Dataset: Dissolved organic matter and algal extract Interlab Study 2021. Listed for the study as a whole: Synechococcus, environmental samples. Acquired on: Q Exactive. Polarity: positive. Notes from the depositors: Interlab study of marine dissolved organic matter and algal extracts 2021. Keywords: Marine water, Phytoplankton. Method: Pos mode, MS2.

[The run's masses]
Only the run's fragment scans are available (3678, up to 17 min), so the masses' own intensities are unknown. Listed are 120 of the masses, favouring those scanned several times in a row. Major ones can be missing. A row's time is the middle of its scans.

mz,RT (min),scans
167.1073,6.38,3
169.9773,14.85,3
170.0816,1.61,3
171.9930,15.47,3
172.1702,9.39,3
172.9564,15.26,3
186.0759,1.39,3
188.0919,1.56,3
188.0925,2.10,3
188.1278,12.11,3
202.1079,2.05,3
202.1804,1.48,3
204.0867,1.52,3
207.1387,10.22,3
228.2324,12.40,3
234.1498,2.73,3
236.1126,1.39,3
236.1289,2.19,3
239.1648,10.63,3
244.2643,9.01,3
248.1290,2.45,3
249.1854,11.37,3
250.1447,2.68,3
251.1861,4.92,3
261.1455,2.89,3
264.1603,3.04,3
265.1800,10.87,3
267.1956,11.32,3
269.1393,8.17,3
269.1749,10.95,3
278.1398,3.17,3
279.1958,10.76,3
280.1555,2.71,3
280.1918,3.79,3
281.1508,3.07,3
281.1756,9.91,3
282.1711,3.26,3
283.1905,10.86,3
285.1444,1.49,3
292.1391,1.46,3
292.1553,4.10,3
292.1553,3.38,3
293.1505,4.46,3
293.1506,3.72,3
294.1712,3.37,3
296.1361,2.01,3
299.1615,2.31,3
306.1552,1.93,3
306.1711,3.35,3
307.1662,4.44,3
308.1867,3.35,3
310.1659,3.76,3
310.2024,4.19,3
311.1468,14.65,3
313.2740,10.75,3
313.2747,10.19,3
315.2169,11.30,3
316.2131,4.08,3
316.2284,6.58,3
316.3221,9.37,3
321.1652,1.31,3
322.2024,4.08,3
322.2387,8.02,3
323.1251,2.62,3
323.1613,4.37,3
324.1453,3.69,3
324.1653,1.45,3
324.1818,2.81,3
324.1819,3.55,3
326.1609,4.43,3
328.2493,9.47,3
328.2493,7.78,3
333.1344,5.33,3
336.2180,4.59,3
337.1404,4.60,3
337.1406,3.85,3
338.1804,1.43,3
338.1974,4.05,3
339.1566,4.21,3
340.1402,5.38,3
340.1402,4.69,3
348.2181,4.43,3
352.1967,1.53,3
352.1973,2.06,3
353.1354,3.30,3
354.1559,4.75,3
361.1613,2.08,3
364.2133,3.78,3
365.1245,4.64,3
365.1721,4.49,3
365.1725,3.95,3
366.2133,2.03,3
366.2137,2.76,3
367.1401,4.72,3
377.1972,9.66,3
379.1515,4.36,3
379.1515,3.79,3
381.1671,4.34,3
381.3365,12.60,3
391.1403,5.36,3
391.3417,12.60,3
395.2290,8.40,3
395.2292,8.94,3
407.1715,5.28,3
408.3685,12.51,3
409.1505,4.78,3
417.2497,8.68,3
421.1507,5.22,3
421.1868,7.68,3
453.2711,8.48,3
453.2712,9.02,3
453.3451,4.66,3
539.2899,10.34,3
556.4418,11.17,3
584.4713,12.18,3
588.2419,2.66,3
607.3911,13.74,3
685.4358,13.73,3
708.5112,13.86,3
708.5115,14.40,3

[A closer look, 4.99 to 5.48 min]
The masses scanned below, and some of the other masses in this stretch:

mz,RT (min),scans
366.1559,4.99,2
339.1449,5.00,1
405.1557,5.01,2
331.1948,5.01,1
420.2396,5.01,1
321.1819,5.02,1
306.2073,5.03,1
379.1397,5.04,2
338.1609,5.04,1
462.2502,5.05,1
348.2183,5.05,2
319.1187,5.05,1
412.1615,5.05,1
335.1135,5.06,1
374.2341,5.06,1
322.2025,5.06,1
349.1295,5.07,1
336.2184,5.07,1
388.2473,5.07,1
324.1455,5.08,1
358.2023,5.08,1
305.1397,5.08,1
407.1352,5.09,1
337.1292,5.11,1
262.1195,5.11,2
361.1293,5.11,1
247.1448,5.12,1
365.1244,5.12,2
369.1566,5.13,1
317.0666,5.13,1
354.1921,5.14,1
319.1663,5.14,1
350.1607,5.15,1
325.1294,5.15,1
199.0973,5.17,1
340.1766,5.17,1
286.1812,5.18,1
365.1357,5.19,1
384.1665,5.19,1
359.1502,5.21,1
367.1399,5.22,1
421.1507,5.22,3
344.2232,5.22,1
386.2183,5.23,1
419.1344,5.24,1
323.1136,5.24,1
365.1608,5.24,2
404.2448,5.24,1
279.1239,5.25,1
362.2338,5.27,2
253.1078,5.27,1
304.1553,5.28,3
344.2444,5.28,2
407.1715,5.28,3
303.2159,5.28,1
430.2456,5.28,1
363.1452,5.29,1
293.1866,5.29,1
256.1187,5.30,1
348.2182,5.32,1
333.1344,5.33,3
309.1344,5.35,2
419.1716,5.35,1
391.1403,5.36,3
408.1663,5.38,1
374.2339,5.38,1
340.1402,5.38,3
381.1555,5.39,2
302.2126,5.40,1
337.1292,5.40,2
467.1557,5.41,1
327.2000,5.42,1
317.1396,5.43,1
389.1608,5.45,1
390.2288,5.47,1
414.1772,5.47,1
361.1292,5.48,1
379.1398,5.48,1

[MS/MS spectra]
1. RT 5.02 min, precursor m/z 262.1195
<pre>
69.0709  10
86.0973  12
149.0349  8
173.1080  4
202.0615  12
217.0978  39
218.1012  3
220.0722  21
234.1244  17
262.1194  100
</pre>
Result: Putatively Imazapyr (C13H15N3O3, [M+H]+): CC(C)C1(C)N=C(c2ncccc2C(=O)O)NC1=O.
Peaks:
- 69.0709 C5H9+
- 86.0973 C5H12N+
- 149.0349 C7H5N2O2+
- 173.1080 C11H13N2+
- 202.0615 C10H8N3O2+
- 217.0978 C12H13N2O2+
- 220.0722 C10H10N3O3+
- 234.1244 C12H16N3O2+
- 262.1194 precursor

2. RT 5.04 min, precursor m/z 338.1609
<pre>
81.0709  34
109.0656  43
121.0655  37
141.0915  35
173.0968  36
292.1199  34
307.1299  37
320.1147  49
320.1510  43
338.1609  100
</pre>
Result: Composition C17H24NO6+; not identified further.
Peaks:
- 81.0709 C6H9+
- 109.0656 C7H9O+
- 121.0655 C8H9O+
- 141.0915 C8H13O2+
- 173.0968 C12H13O+
- 292.1199 C15H18NO5+
- 320.1510 C17H22NO5+
- 338.1609 precursor

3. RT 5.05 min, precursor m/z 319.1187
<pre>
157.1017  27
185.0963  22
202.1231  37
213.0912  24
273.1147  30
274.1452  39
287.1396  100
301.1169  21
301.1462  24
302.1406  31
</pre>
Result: Ion formula probably C17H19O6+. May be an in-source fragment.

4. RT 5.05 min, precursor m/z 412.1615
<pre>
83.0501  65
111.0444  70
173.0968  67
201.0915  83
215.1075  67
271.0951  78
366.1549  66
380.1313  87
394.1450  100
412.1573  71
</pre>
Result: Ion formula probably C19H26NO9+. A better scan would help confirm this.
Peaks:
- 83.0501 C5H7O+
- 111.0444 C6H7O2+
- 173.0968 C12H13O+
- 201.0915 C13H13O2+
- 215.1075 C14H15O2+
- 366.1549 C18H24NO7+
- 412.1573 precursor

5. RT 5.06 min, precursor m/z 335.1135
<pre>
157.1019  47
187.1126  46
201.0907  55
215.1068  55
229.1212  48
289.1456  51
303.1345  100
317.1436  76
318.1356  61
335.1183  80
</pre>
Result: Ion formula probably C17H19O7+. This ion alone may not settle the call.
Peaks:
- 157.1019 C12H13+
- 187.1126 C13H15O+
- 201.0907 C13H13O2+
- 215.1068 C14H15O2+

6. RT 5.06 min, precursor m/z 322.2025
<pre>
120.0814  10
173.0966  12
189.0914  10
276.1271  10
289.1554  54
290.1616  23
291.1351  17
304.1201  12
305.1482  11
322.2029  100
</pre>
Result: Ion formula probably C18H28NO4+.

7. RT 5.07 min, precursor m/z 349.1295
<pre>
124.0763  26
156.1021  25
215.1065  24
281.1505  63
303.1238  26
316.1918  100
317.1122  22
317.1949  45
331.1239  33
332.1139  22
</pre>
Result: C18H21O7+; most likely C18H20O7 as [M+H]+. No structure assigned.

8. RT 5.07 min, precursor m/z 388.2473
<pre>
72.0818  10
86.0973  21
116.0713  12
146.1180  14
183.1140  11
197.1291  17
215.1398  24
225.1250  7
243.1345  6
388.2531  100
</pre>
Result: Small ions: 116.0713 C5H10NO2+, 86.0973 C5H12N+, 72.0818 C4H10N+. Formula: undetermined. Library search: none.

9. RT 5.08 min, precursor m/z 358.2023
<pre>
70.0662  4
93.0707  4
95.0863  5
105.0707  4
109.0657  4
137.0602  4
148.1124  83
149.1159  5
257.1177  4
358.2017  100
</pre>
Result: Ion formula probably C21H28NO4+.
Peaks:
- 70.0662 C4H8N+
- 93.0707 C7H9+
- 95.0863 C7H11+
- 105.0707 C8H9+
- 109.0657 C7H9O+
- 137.0602 C8H9O2+
- 148.1124 C10H14N+
- 257.1177 C16H17O3+
- 358.2017 precursor

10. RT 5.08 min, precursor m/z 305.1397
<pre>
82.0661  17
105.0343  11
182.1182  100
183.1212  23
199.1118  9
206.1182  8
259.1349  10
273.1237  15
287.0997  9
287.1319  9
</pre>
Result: C17H21O5+; most likely C17H20O5 as [M+H]+. No structure assigned.

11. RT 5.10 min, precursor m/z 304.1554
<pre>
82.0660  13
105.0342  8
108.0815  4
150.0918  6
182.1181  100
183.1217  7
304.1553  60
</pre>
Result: [M+H]+ of Cocaine (C17H21NO4); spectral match. COC(=O)C1C(OC(=O)c2ccccc2)CC2CCC1N2C. Compound class: Benzenoids > Benzene and substituted derivatives.
Peaks:
- 82.0660 C5H8N+
- 105.0342 C7H5O+ benzoyl
- 108.0815 C7H10N+
- 150.0918 C9H12NO+
- 182.1181 C10H16NO2+ (*C1CC2CCC(C1C(=O)OC)N2C)
- 304.1553 precursor

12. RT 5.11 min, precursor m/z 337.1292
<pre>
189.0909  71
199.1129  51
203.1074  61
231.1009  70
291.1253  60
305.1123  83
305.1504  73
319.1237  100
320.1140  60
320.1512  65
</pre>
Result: Ion formula probably C17H21O7+.
Peaks:
- 189.0909 C12H13O2+
- 199.1129 C14H15O+
- 203.1074 C13H15O2+
- 291.1253 C16H19O5+

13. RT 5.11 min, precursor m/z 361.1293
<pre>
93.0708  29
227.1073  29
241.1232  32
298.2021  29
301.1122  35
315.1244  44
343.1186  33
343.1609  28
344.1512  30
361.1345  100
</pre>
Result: Composition C19H21O7+; not identified further.
Peaks:
- 93.0708 C7H9+
- 227.1073 C15H15O2+
- 241.1232 C16H17O2+
- 315.1244 C18H19O5+
- 343.1186 C19H19O6+
Possible structures for C19H20O7 [M+H]+ (probability):
- CCc1c(C)cc2c(c1O)C(=O)C1=C(C2=O)C(C)(C)OC1(O)C(=O)OC 0.29
- something else 0.71

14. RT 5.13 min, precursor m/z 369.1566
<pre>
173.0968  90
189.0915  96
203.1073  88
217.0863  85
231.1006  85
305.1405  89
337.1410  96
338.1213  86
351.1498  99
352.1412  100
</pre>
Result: Ion formula probably C18H25O8+. This ion alone may not settle the call.
Peaks:
- 173.0968 C12H13O+
- 189.0915 C12H13O2+
- 203.1073 C13H15O2+
- 217.0863 C13H13O3+
- 305.1405 C17H21O5+

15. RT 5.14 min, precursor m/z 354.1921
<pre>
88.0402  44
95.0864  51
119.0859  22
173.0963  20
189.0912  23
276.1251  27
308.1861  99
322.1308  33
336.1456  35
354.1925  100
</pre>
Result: Composition C18H28NO6+; not identified further.
Peaks:
- 88.0402 C3H6NO2+
- 95.0864 C7H11+
- 119.0859 C9H11+
- 173.0963 C12H13O+
- 189.0912 C12H13O2+
- 276.1251 C15H18NO4+
- 308.1861 C17H26NO4+
- 354.1925 precursor

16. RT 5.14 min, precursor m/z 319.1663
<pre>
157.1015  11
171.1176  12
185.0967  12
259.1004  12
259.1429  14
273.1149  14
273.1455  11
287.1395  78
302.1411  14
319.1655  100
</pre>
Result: C17H23N2O4+; most likely C17H22N2O4 as [M+H]+. No structure assigned.
Peaks:
- 157.1015 C12H13+
- 171.1176 C13H15+
- 185.0967 C13H13O+
- 273.1149 C16H17O4+
- 287.1395 C16H19N2O3+
- 302.1411 C17H20NO4+
- 319.1655 precursor

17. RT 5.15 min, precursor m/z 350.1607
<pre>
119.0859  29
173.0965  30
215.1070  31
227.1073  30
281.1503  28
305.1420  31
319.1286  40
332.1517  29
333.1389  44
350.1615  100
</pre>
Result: Ion formula probably C18H24NO6+.
Peaks:
- 119.0859 C9H11+
- 173.0965 C12H13O+
- 215.1070 C14H15O2+
- 227.1073 C15H15O2+
- 332.1517 C18H22NO5+
- 350.1615 precursor

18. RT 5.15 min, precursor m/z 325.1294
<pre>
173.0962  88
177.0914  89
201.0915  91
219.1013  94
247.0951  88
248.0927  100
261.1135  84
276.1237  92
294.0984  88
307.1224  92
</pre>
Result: C16H21O7+; most likely C16H20O7 as [M+H]+. No structure assigned.
Peaks:
- 173.0962 C12H13O+
- 177.0914 C11H13O2+
- 201.0915 C13H13O2+
- 219.1013 C13H15O3+
- 261.1135 C15H17O4+

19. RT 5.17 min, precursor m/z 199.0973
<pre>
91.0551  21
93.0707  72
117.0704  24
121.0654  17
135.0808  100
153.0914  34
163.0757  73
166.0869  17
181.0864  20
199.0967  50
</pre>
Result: C10H15O4+; most likely C10H14O4 as [M+H]+. No structure assigned.
Peaks:
- 91.0551 C7H7+
- 93.0707 C7H9+
- 117.0704 C9H9+
- 121.0654 C8H9O+
- 135.0808 C9H11O+
- 153.0914 C9H13O2+
- 163.0757 C10H11O2+
- 181.0864 C10H13O3+
- 199.0967 precursor

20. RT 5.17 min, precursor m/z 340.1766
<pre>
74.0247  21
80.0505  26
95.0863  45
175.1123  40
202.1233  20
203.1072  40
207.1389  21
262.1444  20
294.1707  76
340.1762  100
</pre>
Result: C17H26NO6+; most likely C17H25NO6 as [M+H]+. No structure assigned. Class: Carboxylic acids and derivatives.
Peaks:
- 74.0247 C2H4NO2+
- 80.0505 C5H6N+
- 95.0863 C7H11+
- 175.1123 C12H15O+
- 202.1233 C13H16NO+
- 203.1072 C13H15O2+
- 207.1389 C13H19O2+
- 262.1444 C15H20NO3+
- 294.1707 C16H24NO4+
- 340.1762 precursor

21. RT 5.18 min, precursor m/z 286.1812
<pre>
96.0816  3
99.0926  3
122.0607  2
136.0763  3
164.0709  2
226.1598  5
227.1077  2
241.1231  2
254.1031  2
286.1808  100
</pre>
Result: Composition C18H24NO2+; not identified further. A better scan would help confirm this.
Peaks:
- 96.0816 C6H10N+
- 122.0607 C7H8NO+
- 136.0763 C8H10NO+
- 164.0709 C9H10NO2+
- 226.1598 C16H20N+
- 227.1077 C15H15O2+
- 241.1231 C16H17O2+
- 286.1808 precursor

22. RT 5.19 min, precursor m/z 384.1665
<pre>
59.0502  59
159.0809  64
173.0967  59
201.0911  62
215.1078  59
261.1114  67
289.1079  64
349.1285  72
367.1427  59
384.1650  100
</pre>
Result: Ion formula probably C18H26NO8+.
Peaks:
- 59.0502 C3H7O+
- 159.0809 C11H11O+
- 173.0967 C12H13O+
- 201.0911 C13H13O2+
- 215.1078 C14H15O2+
- 289.1079 C16H17O5+
- 349.1285 C18H21O7+
- 367.1427 C18H23O8+
- 384.1650 precursor

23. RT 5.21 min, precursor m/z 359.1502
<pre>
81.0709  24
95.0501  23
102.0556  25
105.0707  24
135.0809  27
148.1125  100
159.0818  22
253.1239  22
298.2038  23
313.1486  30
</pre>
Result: Small ions: 148.1125 C10H14N+, 105.0707 C8H9+, 102.0556 C4H8NO2+, 95.0501 C6H7O+, 81.0709 C6H9+. Formula: undetermined. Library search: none.

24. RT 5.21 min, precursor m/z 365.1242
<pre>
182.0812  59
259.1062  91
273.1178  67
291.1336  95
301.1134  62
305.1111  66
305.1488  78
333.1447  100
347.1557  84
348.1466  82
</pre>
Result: Ion formula probably C18H21O8+.

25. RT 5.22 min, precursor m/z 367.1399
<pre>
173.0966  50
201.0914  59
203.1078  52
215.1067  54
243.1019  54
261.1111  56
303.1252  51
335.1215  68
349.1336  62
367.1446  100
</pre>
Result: C18H23O8+; most likely C18H22O8 as [M+H]+. No structure assigned.
Peaks:
- 173.0966 C12H13O+
- 201.0914 C13H13O2+
- 203.1078 C13H15O2+
- 215.1067 C14H15O2+
- 243.1019 C15H15O3+
- 303.1252 C17H19O5+
- 367.1446 precursor

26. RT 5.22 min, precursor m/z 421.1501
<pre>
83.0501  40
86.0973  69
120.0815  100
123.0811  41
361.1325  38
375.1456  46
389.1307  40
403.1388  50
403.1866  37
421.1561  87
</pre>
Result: Precursor loses H2O to 403.1388, CH2O2 to 375.1456. Small ions: 120.0815 C8H10N+, 86.0973 C5H12N+, 83.0501 C5H7O+. Formula: undetermined. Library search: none.

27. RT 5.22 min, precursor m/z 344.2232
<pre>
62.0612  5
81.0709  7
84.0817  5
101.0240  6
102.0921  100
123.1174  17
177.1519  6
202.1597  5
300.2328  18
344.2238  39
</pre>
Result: Composition C21H30NO3+; not identified further.
Peaks:
- 62.0612 C2H8NO+
- 81.0709 C6H9+
- 84.0817 C5H10N+
- 101.0240 C4H5O3+
- 102.0921 C5H12NO+
- 123.1174 C9H15+
- 202.1597 C14H20N+
- 300.2328 C20H30NO+
- 344.2238 precursor

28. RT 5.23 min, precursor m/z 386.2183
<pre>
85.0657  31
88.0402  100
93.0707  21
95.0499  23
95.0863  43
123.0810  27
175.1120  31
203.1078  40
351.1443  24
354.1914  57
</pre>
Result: Ion formula probably C19H32NO7+.
Peaks:
- 85.0657 C5H9O+
- 88.0402 C3H6NO2+
- 93.0707 C7H9+
- 95.0499 C6H7O+
- 95.0863 C7H11+
- 175.1120 C12H15O+
- 203.1078 C13H15O2+
- 354.1914 C18H28NO6+

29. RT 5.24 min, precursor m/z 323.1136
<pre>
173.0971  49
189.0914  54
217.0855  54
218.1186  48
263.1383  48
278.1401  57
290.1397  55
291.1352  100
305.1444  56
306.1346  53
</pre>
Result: Ion formula probably C16H19O7+.
Peaks:
- 173.0971 C12H13O+
- 189.0914 C12H13O2+
- 217.0855 C13H13O3+

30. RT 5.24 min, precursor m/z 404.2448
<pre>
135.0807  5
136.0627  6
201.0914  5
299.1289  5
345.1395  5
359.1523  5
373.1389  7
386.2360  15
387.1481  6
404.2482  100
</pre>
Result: Ion formula probably C23H34NO5+.
Peaks:
- 135.0807 C9H11O+
- 201.0914 C13H13O2+
- 386.2360 C23H32NO4+
- 404.2482 precursor
Possible structures for C23H30O5 [M+NH4]+ (probability):
- Epoxideoxycorticosterone acetate, CC(=O)OCC(=O)C12OC1CC1C3CCC4=CC(=O)CCC4(C)C3CCC12C 0.14
- CC12CCC(=O)C=C1CCC1C2CCC2(C)C1CCC21CC(C(=O)O)C(=O)O1 0.04
- something else 0.82

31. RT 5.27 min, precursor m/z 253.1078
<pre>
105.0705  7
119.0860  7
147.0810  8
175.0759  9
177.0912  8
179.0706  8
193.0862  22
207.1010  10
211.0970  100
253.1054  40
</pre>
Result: Composition C13H17O5+; not identified further.
Peaks:
- 105.0705 C8H9+
- 119.0860 C9H11+
- 147.0810 C10H11O+
- 175.0759 C11H11O2+
- 177.0912 C11H13O2+
- 179.0706 C10H11O3+
- 193.0862 C11H13O3+
- 211.0970 C11H15O4+
- 253.1054 precursor

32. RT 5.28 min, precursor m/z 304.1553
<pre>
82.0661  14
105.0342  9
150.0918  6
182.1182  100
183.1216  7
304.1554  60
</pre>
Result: Neutral formula C17H21NO4 ([M+H]+); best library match Cocaine, SMILES COC(=O)C1C(OC(=O)c2ccccc2)CC2CCC1N2C. (Benzenoids / Benzene and substituted derivatives).
Peaks:
- 82.0661 C5H8N+
- 105.0342 C7H5O+ benzoyl
- 150.0918 C9H12NO+
- 182.1182 C10H16NO2+ (*C1CC2CCC(C1C(=O)OC)N2C)
- 304.1554 precursor

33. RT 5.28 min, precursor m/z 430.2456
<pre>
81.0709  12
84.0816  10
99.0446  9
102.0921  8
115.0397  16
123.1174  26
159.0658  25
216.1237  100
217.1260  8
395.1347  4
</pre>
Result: Likely COC(=O)CCC(=O)OCCN1C(C)(C)CC(OC(=O)CCC(=O)OC)CC1(C)C (C21H35NO8, [M+H]+).
Peaks:
- 81.0709 C6H9+
- 84.0816 C5H10N+ tetrahydropyridinium (piperidine type)
- 99.0446 C5H7O2+
- 102.0921 C5H12NO+
- 115.0397 C5H7O3+ (*C(=O)CCC(=O)OC)
- 123.1174 C9H15+
- 159.0658 C7H11O4+ (*CCOC(=O)CCC(=O)OC)
- 216.1237 C10H18NO4+
Possible structures for C21H35NO8 [M+H]+ (probability):
- COC(=O)CCC(=O)OCCN1C(C)(C)CC(OC(=O)CCC(=O)OC)CC1(C)C 0.75
- something else 0.25

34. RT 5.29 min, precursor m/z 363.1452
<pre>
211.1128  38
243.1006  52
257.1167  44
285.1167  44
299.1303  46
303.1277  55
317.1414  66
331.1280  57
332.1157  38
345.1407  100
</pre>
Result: C19H23O7+; most likely C19H22O7 as [M+H]+. No structure assigned.
Peaks:
- 211.1128 C15H15O+
- 257.1167 C16H17O3+
- 299.1303 C18H19O4+
- 317.1414 C18H21O5+

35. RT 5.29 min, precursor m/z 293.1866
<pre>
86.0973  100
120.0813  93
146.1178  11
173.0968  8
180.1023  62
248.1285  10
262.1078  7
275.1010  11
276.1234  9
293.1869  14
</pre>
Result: [M+H]+ of C16H24N2O3; a weak lead is COC(=O)C(Cc1ccccc1)NC(=O)C(N)CC(C)C or something close to it. Class: Carboxylic acids and derivatives.
Peaks:
- 86.0973 C5H12N+
- 120.0813 C8H10N+
- 146.1178 C7H16NO2+
- 173.0968 C12H13O+
- 180.1023 C10H14NO2+
- 248.1285 C14H18NO3+
- 293.1869 precursor
Possible structures for C16H24N2O3 [M+H]+ (probability):
- COC(=O)C(Cc1ccccc1)NC(=O)C(N)CC(C)C 0.39
- something else 0.61

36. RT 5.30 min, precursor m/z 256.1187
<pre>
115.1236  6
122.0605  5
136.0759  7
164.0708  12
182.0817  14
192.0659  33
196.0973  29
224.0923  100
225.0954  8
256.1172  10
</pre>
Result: Likely calcium adduct ion: CaC9H23NO3Na+.

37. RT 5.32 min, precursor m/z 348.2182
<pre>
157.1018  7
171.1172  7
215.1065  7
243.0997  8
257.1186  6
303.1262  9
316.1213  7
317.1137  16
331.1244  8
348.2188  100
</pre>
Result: Ion formula probably C20H30NO4+.
Peaks:
- 157.1018 C12H13+
- 171.1172 C13H15+
- 215.1065 C14H15O2+
- 348.2188 precursor

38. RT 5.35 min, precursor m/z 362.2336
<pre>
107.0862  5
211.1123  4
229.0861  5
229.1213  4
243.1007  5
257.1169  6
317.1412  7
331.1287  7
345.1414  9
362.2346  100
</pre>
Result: Ion formula probably C21H32NO4+. A better scan would help confirm this.
Peaks:
- 107.0862 C8H11+
- 362.2346 precursor

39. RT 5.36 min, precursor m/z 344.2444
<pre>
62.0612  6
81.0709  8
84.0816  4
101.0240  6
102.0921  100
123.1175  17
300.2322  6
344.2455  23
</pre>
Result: C18H34NO5+; most likely C18H33NO5 as [M+H]+. No structure assigned.
Peaks:
- 62.0612 C2H8NO+
- 81.0709 C6H9+
- 84.0816 C5H10N+
- 101.0240 C4H5O3+
- 102.0921 C5H12NO+
- 123.1175 C9H15+
- 344.2455 precursor

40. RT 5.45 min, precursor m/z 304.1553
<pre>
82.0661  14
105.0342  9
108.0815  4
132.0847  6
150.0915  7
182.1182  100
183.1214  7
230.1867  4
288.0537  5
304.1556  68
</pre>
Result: C17H22NO4+; most likely C17H21NO4 as [M+H]+. No structure assigned. Class: Benzene and substituted derivatives.
Peaks:
- 82.0661 C5H8N+
- 105.0342 C7H5O+
- 108.0815 C7H10N+
- 150.0915 C9H12NO+
- 182.1182 C10H16NO2+
- 304.1556 precursor

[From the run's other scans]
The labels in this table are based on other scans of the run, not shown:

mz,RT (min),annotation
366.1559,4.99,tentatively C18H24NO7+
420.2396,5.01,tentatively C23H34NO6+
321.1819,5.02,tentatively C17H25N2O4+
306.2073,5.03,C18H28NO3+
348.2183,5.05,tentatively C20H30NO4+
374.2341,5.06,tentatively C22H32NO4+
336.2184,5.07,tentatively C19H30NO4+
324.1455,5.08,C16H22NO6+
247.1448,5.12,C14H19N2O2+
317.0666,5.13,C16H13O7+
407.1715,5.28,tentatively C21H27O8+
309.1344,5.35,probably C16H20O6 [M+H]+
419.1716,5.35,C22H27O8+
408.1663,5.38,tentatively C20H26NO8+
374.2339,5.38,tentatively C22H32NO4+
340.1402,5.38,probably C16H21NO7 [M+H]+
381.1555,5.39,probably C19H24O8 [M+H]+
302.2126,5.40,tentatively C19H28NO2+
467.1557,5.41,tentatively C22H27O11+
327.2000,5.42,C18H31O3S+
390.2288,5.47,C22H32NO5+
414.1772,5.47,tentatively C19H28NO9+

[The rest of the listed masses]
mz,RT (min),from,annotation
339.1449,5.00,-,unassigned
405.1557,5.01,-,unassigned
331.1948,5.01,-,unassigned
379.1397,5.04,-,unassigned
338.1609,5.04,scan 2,C17H24NO6+
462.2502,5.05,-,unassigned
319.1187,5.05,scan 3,tentatively C17H19O6+
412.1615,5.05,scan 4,tentatively C19H26NO9+
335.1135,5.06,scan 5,tentatively C17H19O7+
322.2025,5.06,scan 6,tentatively C18H28NO4+
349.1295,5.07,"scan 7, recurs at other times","probably C18H20O7 [M+H]+ (perhaps background, or a peak's tail)"
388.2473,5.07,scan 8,unassigned
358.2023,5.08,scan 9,tentatively C21H28NO4+
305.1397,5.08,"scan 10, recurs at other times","probably C17H20O5 [M+H]+ (perhaps background, or a peak's tail)"
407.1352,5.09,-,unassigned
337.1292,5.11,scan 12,tentatively C17H21O7+
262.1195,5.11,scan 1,"putatively Imazapyr, C13H15N3O3 [M+H]+"
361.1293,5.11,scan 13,C19H21O7+
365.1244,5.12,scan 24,tentatively C18H21O8+
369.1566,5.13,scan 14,tentatively C18H25O8+
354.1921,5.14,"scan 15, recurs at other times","C18H28NO6+ (perhaps background, or a peak's tail)"
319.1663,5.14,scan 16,probably C17H22N2O4 [M+H]+
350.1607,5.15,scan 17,tentatively C18H24NO6+
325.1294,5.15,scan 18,probably C16H20O7 [M+H]+
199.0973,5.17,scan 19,probably C10H14O4 [M+H]+
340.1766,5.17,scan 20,probably C17H25NO6 [M+H]+
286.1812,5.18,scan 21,probably C18H24NO2+
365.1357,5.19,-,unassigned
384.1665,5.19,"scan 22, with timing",probably [M+NH4]+ of the molecule that gives 367.1399 (C18H22O8)
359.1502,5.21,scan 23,unassigned
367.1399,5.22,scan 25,probably C18H22O8 [M+H]+
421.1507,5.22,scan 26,unassigned
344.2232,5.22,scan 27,C21H30NO3+
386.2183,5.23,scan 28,tentatively C19H32NO7+
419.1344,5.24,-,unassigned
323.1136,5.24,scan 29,tentatively C16H19O7+
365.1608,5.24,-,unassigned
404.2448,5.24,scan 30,tentatively C23H34NO5+
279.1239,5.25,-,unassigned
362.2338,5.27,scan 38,tentatively C21H32NO4+
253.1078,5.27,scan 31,C13H17O5+
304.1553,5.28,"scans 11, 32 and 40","putatively Cocaine, C17H21NO4 [M+H]+"
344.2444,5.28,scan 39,probably C18H33NO5 [M+H]+
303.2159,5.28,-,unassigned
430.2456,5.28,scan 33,"likely COC(=O)CCC(=O)OCCN1C(C)(C)CC(OC(=O)CCC(=O)OC)CC1(C)C, C21H35NO8 [M+H]+, usually a lab contaminant"
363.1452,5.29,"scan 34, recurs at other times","probably C19H22O7 [M+H]+ (perhaps background, or a peak's tail)"
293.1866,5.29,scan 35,"tentatively COC(=O)C(Cc1ccccc1)NC(=O)C(N)CC(C)C or an isomer, C16H24N2O3 [M+H]+"
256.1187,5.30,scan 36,probably a calcium adduct ion
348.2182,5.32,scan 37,tentatively C20H30NO4+
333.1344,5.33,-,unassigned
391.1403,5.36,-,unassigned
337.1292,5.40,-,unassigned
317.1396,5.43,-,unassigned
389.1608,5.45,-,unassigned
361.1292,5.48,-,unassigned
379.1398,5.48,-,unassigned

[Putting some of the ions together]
- At 5.22 min, 2 masses probably come from one molecule, C18H22O8: 367.1399 [M+H]+ and 384.1665 [M+NH4]+.